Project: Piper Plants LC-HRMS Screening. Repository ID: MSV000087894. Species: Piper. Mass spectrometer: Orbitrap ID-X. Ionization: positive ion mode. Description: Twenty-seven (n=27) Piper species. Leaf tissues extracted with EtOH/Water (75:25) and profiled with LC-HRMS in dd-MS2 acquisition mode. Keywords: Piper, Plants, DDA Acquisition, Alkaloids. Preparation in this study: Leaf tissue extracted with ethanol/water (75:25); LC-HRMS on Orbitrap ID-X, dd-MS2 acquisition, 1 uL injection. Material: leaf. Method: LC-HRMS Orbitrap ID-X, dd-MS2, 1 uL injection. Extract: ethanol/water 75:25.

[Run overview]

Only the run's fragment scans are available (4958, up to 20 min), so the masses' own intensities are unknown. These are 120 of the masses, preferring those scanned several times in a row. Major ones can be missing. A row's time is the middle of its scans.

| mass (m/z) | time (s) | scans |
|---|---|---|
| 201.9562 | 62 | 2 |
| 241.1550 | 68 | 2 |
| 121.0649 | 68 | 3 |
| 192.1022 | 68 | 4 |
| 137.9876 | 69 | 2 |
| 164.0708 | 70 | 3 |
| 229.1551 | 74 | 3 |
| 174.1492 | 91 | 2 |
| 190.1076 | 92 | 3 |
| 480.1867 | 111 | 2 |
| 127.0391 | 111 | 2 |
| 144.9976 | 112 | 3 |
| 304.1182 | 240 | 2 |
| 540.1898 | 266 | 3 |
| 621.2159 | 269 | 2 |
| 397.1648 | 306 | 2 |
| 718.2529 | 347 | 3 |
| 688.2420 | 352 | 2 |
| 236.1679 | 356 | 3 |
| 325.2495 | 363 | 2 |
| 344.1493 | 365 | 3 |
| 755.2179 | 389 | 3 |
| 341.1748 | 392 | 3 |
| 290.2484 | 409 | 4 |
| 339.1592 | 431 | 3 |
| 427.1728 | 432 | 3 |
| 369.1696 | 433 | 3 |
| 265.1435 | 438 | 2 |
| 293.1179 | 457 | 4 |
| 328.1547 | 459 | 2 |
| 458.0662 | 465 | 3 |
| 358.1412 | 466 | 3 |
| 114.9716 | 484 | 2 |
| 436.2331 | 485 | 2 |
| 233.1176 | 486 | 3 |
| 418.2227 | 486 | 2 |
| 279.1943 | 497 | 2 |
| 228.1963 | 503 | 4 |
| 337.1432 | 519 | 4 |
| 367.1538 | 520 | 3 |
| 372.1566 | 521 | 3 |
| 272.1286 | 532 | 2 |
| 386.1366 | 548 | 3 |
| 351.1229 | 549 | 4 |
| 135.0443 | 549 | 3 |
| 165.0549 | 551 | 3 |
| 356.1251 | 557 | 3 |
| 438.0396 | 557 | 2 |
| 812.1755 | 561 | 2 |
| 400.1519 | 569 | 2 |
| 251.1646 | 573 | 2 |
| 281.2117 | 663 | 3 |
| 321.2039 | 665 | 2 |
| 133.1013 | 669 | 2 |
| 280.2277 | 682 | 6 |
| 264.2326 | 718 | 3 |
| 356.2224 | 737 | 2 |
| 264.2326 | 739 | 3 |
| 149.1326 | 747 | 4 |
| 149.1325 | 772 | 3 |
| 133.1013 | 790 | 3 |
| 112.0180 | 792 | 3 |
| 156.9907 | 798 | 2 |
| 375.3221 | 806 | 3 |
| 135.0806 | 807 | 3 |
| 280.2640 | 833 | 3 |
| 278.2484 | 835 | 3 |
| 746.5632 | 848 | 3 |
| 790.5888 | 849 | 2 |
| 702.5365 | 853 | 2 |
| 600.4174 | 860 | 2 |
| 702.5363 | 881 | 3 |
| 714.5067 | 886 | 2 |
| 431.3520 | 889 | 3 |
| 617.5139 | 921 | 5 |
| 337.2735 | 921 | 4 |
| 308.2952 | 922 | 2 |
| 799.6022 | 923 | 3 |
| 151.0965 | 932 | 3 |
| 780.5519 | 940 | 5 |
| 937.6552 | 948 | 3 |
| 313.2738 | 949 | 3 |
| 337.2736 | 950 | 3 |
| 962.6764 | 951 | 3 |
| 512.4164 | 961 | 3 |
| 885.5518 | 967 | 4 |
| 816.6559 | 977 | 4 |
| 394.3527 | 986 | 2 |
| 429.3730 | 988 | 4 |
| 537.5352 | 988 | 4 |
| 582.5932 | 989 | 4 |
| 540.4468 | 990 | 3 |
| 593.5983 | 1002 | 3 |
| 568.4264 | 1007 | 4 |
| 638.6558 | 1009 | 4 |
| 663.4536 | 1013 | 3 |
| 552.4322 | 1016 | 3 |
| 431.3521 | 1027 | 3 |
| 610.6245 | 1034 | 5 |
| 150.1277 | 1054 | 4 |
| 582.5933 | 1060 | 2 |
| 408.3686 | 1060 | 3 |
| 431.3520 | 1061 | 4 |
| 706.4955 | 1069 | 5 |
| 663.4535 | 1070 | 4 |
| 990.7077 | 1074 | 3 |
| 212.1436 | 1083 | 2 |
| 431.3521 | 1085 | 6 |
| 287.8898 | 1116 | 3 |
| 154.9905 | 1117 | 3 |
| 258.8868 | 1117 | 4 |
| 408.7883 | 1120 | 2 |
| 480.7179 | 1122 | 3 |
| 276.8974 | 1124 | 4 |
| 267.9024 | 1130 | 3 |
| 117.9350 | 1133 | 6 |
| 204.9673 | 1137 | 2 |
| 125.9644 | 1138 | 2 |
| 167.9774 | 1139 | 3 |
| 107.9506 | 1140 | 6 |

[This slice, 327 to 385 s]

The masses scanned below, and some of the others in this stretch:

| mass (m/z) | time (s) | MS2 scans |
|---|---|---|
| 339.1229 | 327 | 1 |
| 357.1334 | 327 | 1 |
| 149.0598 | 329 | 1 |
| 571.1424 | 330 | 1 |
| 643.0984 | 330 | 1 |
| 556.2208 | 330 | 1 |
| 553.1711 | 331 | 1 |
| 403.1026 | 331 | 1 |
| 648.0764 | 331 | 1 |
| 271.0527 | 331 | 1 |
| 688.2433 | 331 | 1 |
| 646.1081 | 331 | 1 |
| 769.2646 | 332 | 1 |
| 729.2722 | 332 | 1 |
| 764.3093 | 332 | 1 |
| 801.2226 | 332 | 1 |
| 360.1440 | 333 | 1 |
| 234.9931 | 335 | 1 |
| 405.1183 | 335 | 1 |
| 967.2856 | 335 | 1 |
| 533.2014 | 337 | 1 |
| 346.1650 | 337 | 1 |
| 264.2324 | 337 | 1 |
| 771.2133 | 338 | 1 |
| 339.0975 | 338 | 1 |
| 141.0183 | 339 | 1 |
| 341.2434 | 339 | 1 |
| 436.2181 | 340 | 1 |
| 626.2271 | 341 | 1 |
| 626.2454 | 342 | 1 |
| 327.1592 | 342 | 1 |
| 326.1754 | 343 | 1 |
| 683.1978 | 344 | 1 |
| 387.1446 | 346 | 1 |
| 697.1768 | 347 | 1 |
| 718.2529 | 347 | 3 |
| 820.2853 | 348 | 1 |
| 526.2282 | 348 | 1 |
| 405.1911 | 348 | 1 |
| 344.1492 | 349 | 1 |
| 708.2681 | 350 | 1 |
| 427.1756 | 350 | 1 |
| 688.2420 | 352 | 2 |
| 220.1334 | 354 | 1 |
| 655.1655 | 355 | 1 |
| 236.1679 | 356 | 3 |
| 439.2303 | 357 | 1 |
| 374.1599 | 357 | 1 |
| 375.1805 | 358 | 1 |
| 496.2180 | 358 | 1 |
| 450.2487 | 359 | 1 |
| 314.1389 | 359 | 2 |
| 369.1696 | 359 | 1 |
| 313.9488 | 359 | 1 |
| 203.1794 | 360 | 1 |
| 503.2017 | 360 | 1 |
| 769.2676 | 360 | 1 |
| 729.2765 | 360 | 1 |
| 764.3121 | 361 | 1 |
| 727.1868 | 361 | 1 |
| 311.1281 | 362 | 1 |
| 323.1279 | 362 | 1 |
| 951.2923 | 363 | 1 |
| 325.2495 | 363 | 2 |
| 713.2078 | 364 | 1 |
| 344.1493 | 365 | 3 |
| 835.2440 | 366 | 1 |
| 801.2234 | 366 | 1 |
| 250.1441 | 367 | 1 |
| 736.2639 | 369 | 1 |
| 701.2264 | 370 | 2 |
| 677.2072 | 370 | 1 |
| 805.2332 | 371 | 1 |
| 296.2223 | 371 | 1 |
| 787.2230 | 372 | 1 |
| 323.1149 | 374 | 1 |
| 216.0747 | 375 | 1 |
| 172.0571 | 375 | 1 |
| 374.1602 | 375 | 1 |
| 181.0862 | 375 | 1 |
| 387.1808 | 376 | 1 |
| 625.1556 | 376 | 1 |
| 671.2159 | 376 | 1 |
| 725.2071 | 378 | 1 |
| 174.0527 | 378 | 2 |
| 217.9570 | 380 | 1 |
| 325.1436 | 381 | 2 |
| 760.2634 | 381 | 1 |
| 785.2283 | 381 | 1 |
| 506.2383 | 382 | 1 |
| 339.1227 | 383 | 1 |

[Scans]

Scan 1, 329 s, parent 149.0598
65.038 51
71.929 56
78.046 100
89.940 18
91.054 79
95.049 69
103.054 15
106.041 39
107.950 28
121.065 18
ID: The ion is C9H9O2+.
Peak assignments:
  121.065 C8H9O+ (CO lost)
  106.041 C7H6O+•
  103.054 C8H7+ (CH2O2 lost)
  95.049 C6H7O+ (C3H2O lost)
  91.054 C7H7+ (C2H2O2 lost)
  78.046 C6H6+•
  65.038 C5H5+ (C4H4O2 lost)

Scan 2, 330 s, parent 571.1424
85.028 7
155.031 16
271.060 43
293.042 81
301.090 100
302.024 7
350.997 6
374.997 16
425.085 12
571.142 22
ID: C26H28NaO13+; most likely C26H28O13 as [M+Na]+. No structure assigned.
Peak assignments:
  571.142 C26H28NaO13+ precursor
  301.090 C11H18NaO8+
  293.042 C15H10NaO5+
  271.060 C15H11O5+
  155.031 C5H8NaO4+
  85.028 C4H5O2+

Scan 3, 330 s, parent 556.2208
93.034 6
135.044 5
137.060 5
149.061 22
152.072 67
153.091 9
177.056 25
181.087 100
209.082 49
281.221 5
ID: Fragments with one fitting formula: 153.091 C9H13O2+, 137.060 C8H9O2+, 93.034 C6H5O+. No confident formula. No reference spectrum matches.

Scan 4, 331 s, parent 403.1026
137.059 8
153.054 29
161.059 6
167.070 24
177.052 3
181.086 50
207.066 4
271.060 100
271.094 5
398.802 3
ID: C20H19O9+; most likely C20H18O9 as [M+H]+. No structure assigned.
Structure candidates, most likely first:
  Frangulin B, Cc1cc(O)c2c(c1)C(=O)c1cc(OC3OCC(O)(CO)C3O)cc(O)c1C2=O as [M+H]+ 43%
  Taccalin, Oc1ccc(-c2[o+]c3cc(O)cc(O)c3cc2OC2OCC(O)C(O)C2O)cc1 as [M]+ 4%
  OCC1OC(Oc2cc3c(O)cc(O)cc3[o+]c2-c2ccc(O)cc2)C(O)C1O as [M]+ 4%
  not listed 49%
Peak assignments:
  271.060 C15H11O5+
  207.066 C11H11O4+
  181.086 C10H13O3+
  167.070 C9H11O3+
  161.059 C10H9O2+
  153.054 C8H9O3+
  137.059 C8H9O2+

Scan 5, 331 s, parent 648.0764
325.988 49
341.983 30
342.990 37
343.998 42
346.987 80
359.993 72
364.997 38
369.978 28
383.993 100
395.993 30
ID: No confident formula. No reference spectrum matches.

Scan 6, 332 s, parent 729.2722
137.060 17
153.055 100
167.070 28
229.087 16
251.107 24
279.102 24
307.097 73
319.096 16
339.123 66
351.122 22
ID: The ion is C37H45O15+.
Peak assignments:
  351.122 C21H19O5+
  339.123 C20H19O5+
  319.096 C20H15O4+
  307.097 C19H15O4+
  279.102 C18H15O3+
  251.107 C17H15O2+
  229.087 C14H13O3+
  167.070 C9H11O3+
  153.055 C8H9O3+
  137.060 C8H9O2+

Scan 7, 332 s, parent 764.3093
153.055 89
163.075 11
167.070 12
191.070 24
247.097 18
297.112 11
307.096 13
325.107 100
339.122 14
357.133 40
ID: C37H50NO16+; most likely C37H46O16 as [M+NH4]+. No structure assigned.
Peak assignments:
  357.133 C20H21O6+
  339.122 C20H19O5+
  325.107 C19H17O5+
  307.096 C19H15O4+
  297.112 C18H17O4+
  247.097 C14H15O4+
  191.070 C11H11O3+
  167.070 C9H11O3+
  163.075 C10H11O2+
  153.055 C8H9O3+

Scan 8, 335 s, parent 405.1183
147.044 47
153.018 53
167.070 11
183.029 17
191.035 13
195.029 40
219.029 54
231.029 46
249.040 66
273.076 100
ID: C20H21O9+; most likely C20H20O9 as [M+H]+. No structure assigned.
Peak assignments:
  273.076 C15H13O5+
  249.040 C12H9O6+
  231.029 C12H7O5+
  219.029 C11H7O5+
  195.029 C9H7O5+
  191.035 C10H7O4+
  183.029 C8H7O5+
  167.070 C9H11O3+
  153.018 C7H5O4+
  147.044 C9H7O2+

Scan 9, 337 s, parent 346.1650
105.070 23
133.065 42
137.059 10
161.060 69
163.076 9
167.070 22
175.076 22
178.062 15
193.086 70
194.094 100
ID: The ion is C19H24NO5+.
Peak assignments:
  194.094 C11H14O3+•
  193.086 C11H13O3+
  178.062 C10H10O3+•
  175.076 C11H11O2+
  167.070 C9H11O3+
  163.076 C10H11O2+
  161.060 C10H9O2+
  137.059 C8H9O2+
  133.065 C9H9O+
  105.070 C8H9+

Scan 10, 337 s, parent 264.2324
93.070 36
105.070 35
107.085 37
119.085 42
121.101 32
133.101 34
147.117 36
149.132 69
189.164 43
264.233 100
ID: C17H30NO+; most likely C17H29NO as [M+H]+. No structure assigned.
Peak assignments:
  264.233 C17H30NO+ precursor
  189.164 C14H21+ (C3H9NO lost)
  149.132 C11H17+
  147.117 C11H15+
  133.101 C10H13+
  121.101 C9H13+
  119.085 C9H11+
  107.085 C8H11+
  105.070 C8H9+
  93.070 C7H9+

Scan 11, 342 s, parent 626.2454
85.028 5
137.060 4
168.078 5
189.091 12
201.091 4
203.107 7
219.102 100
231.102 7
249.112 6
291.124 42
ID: C29H40NO14+; most likely C29H36O14 as [M+NH4]+. No structure assigned.
Peak assignments:
  249.112 C14H17O4+
  231.102 C14H15O3+
  219.102 C13H15O3+
  203.107 C13H15O2+
  189.091 C12H13O2+
  137.060 C8H9O2+
  85.028 C4H5O2+

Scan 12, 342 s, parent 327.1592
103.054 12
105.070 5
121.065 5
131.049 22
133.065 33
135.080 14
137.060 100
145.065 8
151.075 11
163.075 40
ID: The ion is C20H23O4+.
Peak assignments:
  163.075 C10H11O2+
  151.075 C9H11O2+
  145.065 C10H9O+
  137.060 C8H9O2+
  135.080 C9H11O+
  133.065 C9H9O+
  131.049 C9H7O+
  121.065 C8H9O+
  105.070 C8H9+
  103.054 C8H7+

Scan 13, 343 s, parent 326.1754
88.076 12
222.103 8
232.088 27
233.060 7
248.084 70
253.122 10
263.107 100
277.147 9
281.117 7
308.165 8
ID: The ion is C20H24NO3+.
Peak assignments:
  308.165 C20H22NO2+ (H2O lost)
  281.117 C18H17O3+ (C2H7N lost)
  263.107 C18H15O2+
  253.122 C17H17O2+ (C3H7NO lost)
  248.084 C17H12O2+•
  232.088 C17H12O+•
  88.076 C4H10NO+

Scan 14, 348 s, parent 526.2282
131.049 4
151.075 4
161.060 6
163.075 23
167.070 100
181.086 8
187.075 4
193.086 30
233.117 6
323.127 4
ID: C25H36NO11+; most likely C25H32O11 as [M+NH4]+. No structure assigned.
Peak assignments:
  233.117 C14H17O3+
  193.086 C11H13O3+
  181.086 C10H13O3+
  167.070 C9H11O3+
  163.075 C10H11O2+
  161.060 C10H9O2+
  151.075 C9H11O2+

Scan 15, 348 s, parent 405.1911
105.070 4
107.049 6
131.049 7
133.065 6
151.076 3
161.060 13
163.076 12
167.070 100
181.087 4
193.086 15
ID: The ion is C22H29O7+.
Peak assignments:
  193.086 C11H13O3+
  167.070 C9H11O3+
  163.076 C10H11O2+
  161.060 C10H9O2+
  133.065 C9H9O+
  131.049 C9H7O+
  107.049 C7H7O+

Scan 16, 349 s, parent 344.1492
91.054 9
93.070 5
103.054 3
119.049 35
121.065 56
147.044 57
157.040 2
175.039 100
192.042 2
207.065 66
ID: [M+H]+, C19H21NO5, COc1cc(C=CC(=O)NCCc2ccc(O)cc2)cc(OC)c1O, N-trans-Sinapoyltyramine [level 2].
Peak assignments:
  207.065 C11H11O4+ (*C(=O)C=Cc1cc(OC)c(O)c(OC)c1)
  175.039 C10H7O3+
  147.044 C9H7O2+ coumaroyl acylium
  121.065 C8H9O+ (*CCc1ccc(O)cc1)
  119.049 C8H7O+
  103.054 C8H7+
  93.070 C7H9+
  91.054 C7H7+ benzyl/tropylium

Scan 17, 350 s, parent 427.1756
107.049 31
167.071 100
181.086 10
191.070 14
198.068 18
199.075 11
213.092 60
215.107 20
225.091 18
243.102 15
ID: Ion formula probably C24H27O7+.
Peak assignments:
  243.102 C15H15O3+
  225.091 C15H13O2+
  215.107 C14H15O2+
  213.092 C14H13O2+
  199.075 C13H11O2+
  198.068 C13H10O2+•
  191.070 C11H11O3+
  181.086 C10H13O3+
  167.071 C9H11O3+
  107.049 C7H7O+

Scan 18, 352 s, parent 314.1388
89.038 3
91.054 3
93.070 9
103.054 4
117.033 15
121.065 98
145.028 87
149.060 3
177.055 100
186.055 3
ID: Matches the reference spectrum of feruloyltyramine. Formula C18H19NO4, ion [M+H]+, structure COc1cc(C=CC(=O)NCCc2ccc(O)cc2)ccc1O.
Peak assignments:
  177.055 C10H9O3+ feruloyl acylium
  149.060 C9H9O2+ (*C=Cc1ccc(O)c(OC)c1)
  145.028 C9H5O2+
  121.065 C8H9O+ (*CCc1ccc(O)cc1)
  117.033 C8H5O+
  103.054 C8H7+
  93.070 C7H9+
  91.054 C7H7+ benzyl/tropylium
  89.038 C7H5+

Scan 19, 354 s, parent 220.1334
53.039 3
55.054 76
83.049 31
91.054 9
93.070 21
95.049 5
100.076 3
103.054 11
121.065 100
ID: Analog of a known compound (CCCC=CC(=O)NCCc1ccc(O)cc1); mass difference -14.0157, -CH2. That gives C13H17NO2 ([M+H]+). The scaffold is a hypothesis.
Peak assignments:
  121.065 C8H9O+ (C5H9NO lost)
  103.054 C8H7+
  100.076 C5H10NO+
  93.070 C7H9+
  91.054 C7H7+
  83.049 C5H7O+
  55.054 C4H7+

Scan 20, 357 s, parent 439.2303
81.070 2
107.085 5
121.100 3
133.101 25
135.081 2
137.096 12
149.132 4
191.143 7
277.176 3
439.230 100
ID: C21H36NaO8+; most likely C21H36O8 as [M+Na]+. No structure assigned.
Peak assignments:
  439.230 C21H36NaO8+ precursor
  191.143 C13H19O+
  149.132 C11H17+
  137.096 C9H13O+
  135.081 C9H11O+
  133.101 C10H13+
  121.100 C9H13+
  107.085 C8H11+
  81.070 C6H9+

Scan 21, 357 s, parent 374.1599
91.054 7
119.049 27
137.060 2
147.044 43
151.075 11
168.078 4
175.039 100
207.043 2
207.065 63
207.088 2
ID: The ion is C20H24NO6+. Likely class: Cinnamic acids and derivatives.
Peak assignments:
  207.065 C11H11O4+
  175.039 C10H7O3+
  151.075 C9H11O2+
  147.044 C9H7O2+
  119.049 C8H7O+
  91.054 C7H7+

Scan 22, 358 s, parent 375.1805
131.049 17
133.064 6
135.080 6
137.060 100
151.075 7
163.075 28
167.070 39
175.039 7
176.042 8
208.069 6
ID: The ion is C21H27O6+.
Structure candidates, most likely first:
  COc1cc(CC(CO)C(CO)Cc2cc(OC)c(O)c(OC)c2)ccc1O as [M+H-H2O]+ 18%
  COc1cc(CC2COCC2Cc2cc(OC)c(O)c(OC)c2)ccc1O as [M+H]+ (in silico) 4%
  not listed 78%
Peak assignments:
  175.039 C10H7O3+
  167.070 C9H11O3+
  163.075 C10H11O2+
  151.075 C9H11O2+
  137.060 C8H9O2+
  135.080 C9H11O+
  133.064 C9H9O+
  131.049 C9H7O+

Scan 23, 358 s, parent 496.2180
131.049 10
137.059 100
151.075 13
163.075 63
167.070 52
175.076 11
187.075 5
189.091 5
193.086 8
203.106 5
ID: C24H34NO10+; most likely C24H30O10 as [M+NH4]+. No structure assigned.
Peak assignments:
  203.106 C13H15O2+
  193.086 C11H13O3+
  189.091 C12H13O2+
  187.075 C12H11O2+
  175.076 C11H11O2+
  167.070 C9H11O3+
  163.075 C10H11O2+
  151.075 C9H11O2+
  137.059 C8H9O2+
  131.049 C9H7O+

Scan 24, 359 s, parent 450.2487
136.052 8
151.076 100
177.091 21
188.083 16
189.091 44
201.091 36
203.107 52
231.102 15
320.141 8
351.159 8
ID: C24H36NO7+; most likely C24H32O7 as [M+NH4]+. No structure assigned.
Structure candidates for C24H32O7 [M+NH4]+, most likely first:
  CCOC(c1ccc(OC)c(OC)c1)C1COC(c2ccc(OC)c(OC)c2)C1CO (in silico) 7%
  2,5-bis(3,4-dimethoxyphenyl)-3,4-bis(methoxymethyl)oxolane, COCC1C(c2ccc(OC)c(OC)c2)OC(c2ccc(OC)c(OC)c2)C1COC 6%
  COCC1C(c2ccc(OC)c(OC)c2)c2cc(OC)c(OC)cc2CC1(O)COC 3%
  not listed 84%
Peak assignments:
  351.159 C22H23O4+
  231.102 C14H15O3+
  203.107 C13H15O2+
  201.091 C13H13O2+
  189.091 C12H13O2+
  188.083 C12H12O2+•
  177.091 C11H13O2+
  151.076 C9H11O2+

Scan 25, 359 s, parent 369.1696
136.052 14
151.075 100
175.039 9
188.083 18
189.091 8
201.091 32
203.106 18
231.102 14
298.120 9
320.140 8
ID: The ion is C22H25O5+.
Peak assignments:
  231.102 C14H15O3+
  203.106 C13H15O2+
  201.091 C13H13O2+
  189.091 C12H13O2+
  188.083 C12H12O2+•
  175.039 C10H7O3+
  151.075 C9H11O2+
  136.052 C8H8O2+•

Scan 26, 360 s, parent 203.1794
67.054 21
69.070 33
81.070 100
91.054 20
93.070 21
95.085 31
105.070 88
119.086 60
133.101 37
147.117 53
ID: The ion is C15H23+.
Peak assignments:
  147.117 C11H15+ (C4H8 lost)
  133.101 C10H13+ (C5H10 lost)
  119.086 C9H11+ (C6H12 lost)
  105.070 C8H9+ (C7H14 lost)
  95.085 C7H11+
  93.070 C7H9+
  91.054 C7H7+
  81.070 C6H9+
  69.070 C5H9+
  67.054 C5H7+

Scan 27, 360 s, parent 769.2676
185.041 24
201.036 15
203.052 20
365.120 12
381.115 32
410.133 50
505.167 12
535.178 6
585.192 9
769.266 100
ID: C37H46NaO16+; most likely C37H46O16 as [M+Na]+. No structure assigned.
Peak assignments:
  769.266 C37H46NaO16+ precursor
  585.192 C28H34NaO12+
  535.178 C24H32NaO12+
  505.167 C23H30NaO11+
  410.133 C21H23NaO7+•
  381.115 C16H22NaO9+
  365.120 C16H22NaO8+
  203.052 C6H12NaO6+
  201.036 C6H10NaO6+
  185.041 C6H10NaO5+

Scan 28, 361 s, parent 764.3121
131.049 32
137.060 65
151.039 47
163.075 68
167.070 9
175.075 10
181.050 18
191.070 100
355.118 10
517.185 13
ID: Comes out with scan 27, and together they fit one molecule, C37H46O16, as [M+Na]+ there and [M+NH4]+ here. So this ion is probably C37H50NO16+.
Peak assignments:
  355.118 C20H19O6+
  191.070 C11H11O3+
  181.050 C9H9O4+
  175.075 C11H11O2+
  167.070 C9H11O3+
  163.075 C10H11O2+
  151.039 C8H7O3+
  137.060 C8H9O2+
  131.049 C9H7O+

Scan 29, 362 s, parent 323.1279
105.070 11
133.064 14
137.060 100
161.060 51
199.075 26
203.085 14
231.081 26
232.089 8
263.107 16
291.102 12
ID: The ion is C20H19O4+.
Peak assignments:
  291.102 C19H15O3+ (CH4O lost)
  263.107 C18H15O2+ (C2H4O2 lost)
  231.081 C17H11O+ (C3H8O3 lost)
  203.085 C16H11+
  199.075 C13H11O2+
  161.060 C10H9O2+
  137.060 C8H9O2+
  133.064 C9H9O+
  105.070 C8H9+

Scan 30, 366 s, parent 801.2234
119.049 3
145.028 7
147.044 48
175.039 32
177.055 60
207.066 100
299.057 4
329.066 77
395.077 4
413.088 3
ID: C38H41O19+; most likely C38H40O19 as [M+H]+. No structure assigned. Likely class: Flavonoids.
Peak assignments:
  395.077 C21H15O8+
  329.066 C17H13O7+
  207.066 C11H11O4+
  177.055 C10H9O3+
  175.039 C10H7O3+
  147.044 C9H7O2+
  145.028 C9H5O2+

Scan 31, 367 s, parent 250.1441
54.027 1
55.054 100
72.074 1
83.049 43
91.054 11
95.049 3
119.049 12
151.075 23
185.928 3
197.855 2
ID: The ion is C14H20NO3+.
Peak assignments:
  151.075 C9H11O2+ (C5H9NO lost)
  119.049 C8H7O+
  91.054 C7H7+
  83.049 C5H7O+
  55.054 C4H7+

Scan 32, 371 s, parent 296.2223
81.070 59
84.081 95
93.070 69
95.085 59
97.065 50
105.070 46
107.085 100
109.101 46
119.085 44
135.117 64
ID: The ion is C17H30NO3+.
Peak assignments:
  135.117 C10H15+
  119.085 C9H11+
  109.101 C8H13+
  107.085 C8H11+
  105.070 C8H9+
  97.065 C6H9O+
  95.085 C7H11+
  93.070 C7H9+
  84.081 C5H10N+
  81.070 C6H9+

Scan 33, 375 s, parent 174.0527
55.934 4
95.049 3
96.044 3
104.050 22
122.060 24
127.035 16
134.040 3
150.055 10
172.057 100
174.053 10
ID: Fragments with one fitting formula: 122.060 C7H8NO+, 104.050 C7H6N+. No confident formula. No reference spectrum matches.

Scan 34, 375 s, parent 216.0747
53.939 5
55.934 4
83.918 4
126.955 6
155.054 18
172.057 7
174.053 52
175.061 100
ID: Ion formula probably C9H9F3N3+.
Structure candidates for C9H8F3N3 [M+H]+, most likely first:
  1-[6-(trifluoromethyl)-3-pyridinyl]ethylcyanamide, CC(NC#N)c1ccc(C(F)(F)F)nc1 22%
  not listed 78%
Peak assignments:
  175.061 C8H8F3N+•
  174.053 C8H7F3N+ (CH2N2 lost)
  155.054 C8H7F2N+•

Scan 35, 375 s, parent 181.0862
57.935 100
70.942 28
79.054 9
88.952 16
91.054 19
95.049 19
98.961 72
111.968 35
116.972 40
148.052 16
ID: The ion is C10H13O3+. A better scan would help confirm this. Much of the strong signal is not assigned to this ion.

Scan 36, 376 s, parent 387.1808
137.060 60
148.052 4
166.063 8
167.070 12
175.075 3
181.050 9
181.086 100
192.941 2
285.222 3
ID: C22H27O6+; most likely C22H26O6 as [M+H]+. No structure assigned.
Peak assignments:
  181.086 C10H13O3+
  181.050 C9H9O4+
  167.070 C9H11O3+
  137.060 C8H9O2+

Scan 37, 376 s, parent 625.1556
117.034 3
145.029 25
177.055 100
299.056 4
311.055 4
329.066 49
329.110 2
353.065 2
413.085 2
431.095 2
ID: [M+H]+ of C31H28O14; a weak lead is COc1cc(C=CC(=O)OC2C(c3c(O)cc4oc(-c5ccc(O)c(O)c5)cc(=O)c4c3O)OC(CO)C(O)C2O)ccc1O or something close to it.
Structure candidates for C31H28O14 [M+H]+, most likely first:
  COc1cc(C=CC(=O)OC2C(c3c(O)cc4oc(-c5ccc(O)c(O)c5)cc(=O)c4c3O)OC(CO)C(O)C2O)ccc1O 22%
  2''-O-Feruloylorientin, COc1cc(C=CC(=O)OC2C(c3c(O)cc(O)c4c(=O)cc(-c5ccc(O)c(O)c5)oc34)OC(CO)C(O)C2O)ccc1O 4%
  COc1cc(C=CC(=O)OCC2OC(c3c(O)cc4oc(-c5ccc(O)c(O)c5)cc(=O)c4c3O)C(O)C(O)C2O)ccc1O 4%
  not listed 70%
Peak assignments:
  329.066 C17H13O7+
  177.055 C10H9O3+
  145.029 C9H5O2+

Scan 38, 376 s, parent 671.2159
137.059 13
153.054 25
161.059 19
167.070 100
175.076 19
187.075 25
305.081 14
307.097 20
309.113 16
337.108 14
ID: Fragments with one fitting formula: 167.070 C9H11O3+, 153.054 C8H9O3+. No confident formula. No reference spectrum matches.

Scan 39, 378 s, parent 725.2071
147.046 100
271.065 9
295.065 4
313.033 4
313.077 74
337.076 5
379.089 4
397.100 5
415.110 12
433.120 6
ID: C36H37O16+; most likely C36H36O16 as [M+H]+. No structure assigned. Much of the strong signal is not assigned to this ion.

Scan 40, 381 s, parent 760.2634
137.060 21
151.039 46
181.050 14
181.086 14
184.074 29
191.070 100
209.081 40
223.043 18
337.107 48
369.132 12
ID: Fragments with one fitting formula: 137.060 C8H9O2+. No confident formula. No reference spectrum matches.

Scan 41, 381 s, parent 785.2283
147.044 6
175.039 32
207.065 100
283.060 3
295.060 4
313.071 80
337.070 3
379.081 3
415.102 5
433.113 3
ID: The ion is C38H41O18+.
Peak assignments:
  415.102 C21H19O9+
  313.071 C17H13O6+
  207.065 C11H11O4+
  175.039 C10H7O3+
  147.044 C9H7O2+

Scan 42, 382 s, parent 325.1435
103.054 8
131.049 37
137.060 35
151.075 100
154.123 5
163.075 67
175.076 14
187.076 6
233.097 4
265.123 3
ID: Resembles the [M+H-2H2O]+ spectrum of Secoisolariciresinol (COc1cc(CC(CO)C(CO)Cc2ccc(O)c(OC)c2)ccc1O, m/z 327.1591); the precursor differs by -H2. That gives C20H21O4+. The link is tentative.
Peak assignments:
  265.123 C18H17O2+ (C2H4O2 lost)
  233.097 C17H13O+ (C3H8O3 lost)
  187.076 C12H11O2+
  175.076 C11H11O2+
  163.075 C10H11O2+
  151.075 C9H11O2+
  137.060 C8H9O2+
  131.049 C9H7O+
  103.054 C8H7+

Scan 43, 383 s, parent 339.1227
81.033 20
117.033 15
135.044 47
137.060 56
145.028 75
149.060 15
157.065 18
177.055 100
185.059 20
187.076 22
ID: The ion is C20H19O5+.
Peak assignments:
  187.076 C12H11O2+
  185.059 C12H9O2+
  177.055 C10H9O3+
  157.065 C11H9O+
  149.060 C9H9O2+
  145.028 C9H5O2+
  137.060 C8H9O2+
  135.044 C8H7O2+
  117.033 C8H5O+
  81.033 C5H5O+

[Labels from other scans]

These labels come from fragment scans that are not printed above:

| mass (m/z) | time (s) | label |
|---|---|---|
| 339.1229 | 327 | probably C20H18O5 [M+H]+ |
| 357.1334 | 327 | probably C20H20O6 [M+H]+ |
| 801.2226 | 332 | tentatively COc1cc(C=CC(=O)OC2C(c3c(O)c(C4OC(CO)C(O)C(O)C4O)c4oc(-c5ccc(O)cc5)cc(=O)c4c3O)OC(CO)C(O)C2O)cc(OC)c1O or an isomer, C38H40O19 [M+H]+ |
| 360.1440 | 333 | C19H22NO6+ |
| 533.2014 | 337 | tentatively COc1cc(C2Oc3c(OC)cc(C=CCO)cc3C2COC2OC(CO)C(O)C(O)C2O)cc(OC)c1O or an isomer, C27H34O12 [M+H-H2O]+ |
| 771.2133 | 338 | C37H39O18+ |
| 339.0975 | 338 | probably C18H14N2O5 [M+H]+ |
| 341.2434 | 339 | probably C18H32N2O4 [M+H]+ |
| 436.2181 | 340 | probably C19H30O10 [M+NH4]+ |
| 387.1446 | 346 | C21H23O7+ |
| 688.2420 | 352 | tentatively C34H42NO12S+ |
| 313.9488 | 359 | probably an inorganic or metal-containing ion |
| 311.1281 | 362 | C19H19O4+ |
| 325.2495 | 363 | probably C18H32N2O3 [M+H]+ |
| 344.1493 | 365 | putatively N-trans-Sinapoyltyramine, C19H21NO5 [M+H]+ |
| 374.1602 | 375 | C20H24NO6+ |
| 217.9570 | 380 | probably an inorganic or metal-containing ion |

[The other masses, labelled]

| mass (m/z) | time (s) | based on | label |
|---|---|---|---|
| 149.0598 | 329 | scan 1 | C9H9O2+ |
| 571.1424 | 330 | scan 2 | probably C26H28O13 [M+Na]+ |
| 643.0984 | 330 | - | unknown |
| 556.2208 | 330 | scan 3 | unknown |
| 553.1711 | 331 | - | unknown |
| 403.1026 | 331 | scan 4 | probably C20H18O9 [M+H]+ |
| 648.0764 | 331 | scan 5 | unknown |
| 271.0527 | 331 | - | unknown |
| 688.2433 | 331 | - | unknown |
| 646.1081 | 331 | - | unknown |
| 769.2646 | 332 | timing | probably [M+Na]+ of the molecule that gives 764.3093 (C37H46O16) |
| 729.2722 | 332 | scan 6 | C37H45O15+ |
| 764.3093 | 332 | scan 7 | probably C37H46O16 [M+NH4]+ |
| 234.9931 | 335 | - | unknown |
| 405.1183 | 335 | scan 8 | probably C20H20O9 [M+H]+ |
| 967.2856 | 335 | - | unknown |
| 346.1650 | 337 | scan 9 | C19H24NO5+ |
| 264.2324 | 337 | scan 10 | probably C17H29NO [M+H]+ |
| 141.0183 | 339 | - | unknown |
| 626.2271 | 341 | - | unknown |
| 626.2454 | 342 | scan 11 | probably C29H36O14 [M+NH4]+ |
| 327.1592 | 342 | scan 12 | C20H23O4+ |
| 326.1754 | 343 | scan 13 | C20H24NO3+ |
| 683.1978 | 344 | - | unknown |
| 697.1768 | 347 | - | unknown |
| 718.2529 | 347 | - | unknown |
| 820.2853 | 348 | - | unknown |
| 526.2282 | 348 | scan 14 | probably C25H32O11 [M+NH4]+ |
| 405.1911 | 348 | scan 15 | C22H29O7+ |
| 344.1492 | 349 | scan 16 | putatively N-trans-Sinapoyltyramine, C19H21NO5 [M+H]+ |
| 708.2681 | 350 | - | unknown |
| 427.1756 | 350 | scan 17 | tentatively C24H27O7+ |
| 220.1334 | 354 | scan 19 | probably C13H17NO2 [M+H]+ |
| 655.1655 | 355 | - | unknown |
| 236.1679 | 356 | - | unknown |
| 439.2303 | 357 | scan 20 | probably C21H36O8 [M+Na]+ |
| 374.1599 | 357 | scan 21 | C20H24NO6+ |
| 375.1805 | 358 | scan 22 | C21H27O6+ |
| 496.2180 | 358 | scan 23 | probably C24H30O10 [M+NH4]+ |
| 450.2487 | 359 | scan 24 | probably C24H32O7 [M+NH4]+ |
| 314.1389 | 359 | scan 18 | putatively feruloyltyramine, C18H19NO4 [M+H]+ |
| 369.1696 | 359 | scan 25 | C22H25O5+ |
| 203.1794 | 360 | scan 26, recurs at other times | C15H23+ (perhaps background, or a peak's tail) |
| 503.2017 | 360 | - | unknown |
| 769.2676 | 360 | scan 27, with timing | probably [M+Na]+ of the molecule that gives 764.3121 (C37H46O16) |
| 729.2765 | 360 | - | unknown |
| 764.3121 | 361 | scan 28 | probably C37H46O16 [M+NH4]+ |
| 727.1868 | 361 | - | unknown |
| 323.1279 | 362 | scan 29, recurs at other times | C20H19O4+ (perhaps background, or a peak's tail) |
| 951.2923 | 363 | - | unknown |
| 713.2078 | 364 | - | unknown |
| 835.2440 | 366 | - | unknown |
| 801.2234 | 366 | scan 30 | probably C38H40O19 [M+H]+ |
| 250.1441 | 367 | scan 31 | C14H20NO3+ |
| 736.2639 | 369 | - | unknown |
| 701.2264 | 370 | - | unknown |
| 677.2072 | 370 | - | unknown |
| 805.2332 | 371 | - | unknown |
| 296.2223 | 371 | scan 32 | C17H30NO3+ |
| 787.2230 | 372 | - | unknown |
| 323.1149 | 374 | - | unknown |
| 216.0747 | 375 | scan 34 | tentatively C9H9F3N3+ |
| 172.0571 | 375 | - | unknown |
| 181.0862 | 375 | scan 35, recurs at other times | probably C10H13O3+ (the spectrum may be mixed) (perhaps background, or a peak's tail) |
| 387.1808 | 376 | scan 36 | probably C22H26O6 [M+H]+ |
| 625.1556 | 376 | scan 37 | tentatively COc1cc(C=CC(=O)OC2C(c3c(O)cc4oc(-c5ccc(O)c(O)c5)cc(=O)c4c3O)OC(CO)C(O)C2O)ccc1O or an isomer, C31H28O14 [M+H]+ |
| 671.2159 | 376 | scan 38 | unknown |
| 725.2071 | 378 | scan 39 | probably C36H36O16 [M+H]+ (the spectrum may be mixed) |
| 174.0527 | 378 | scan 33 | unknown |
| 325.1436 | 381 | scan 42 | C20H21O4+ |
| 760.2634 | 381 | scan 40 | unknown |
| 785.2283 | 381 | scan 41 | C38H41O18+ |
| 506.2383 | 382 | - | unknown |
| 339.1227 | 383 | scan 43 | C20H19O5+ |

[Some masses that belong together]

- At 332 s, 2 masses probably come from one molecule, C37H46O16: 764.3093 [M+NH4]+ and 769.2646 [M+Na]+.
- At 361 s, 2 masses probably come from one molecule, C37H46O16: 764.3121 [M+NH4]+ and 769.2676 [M+Na]+.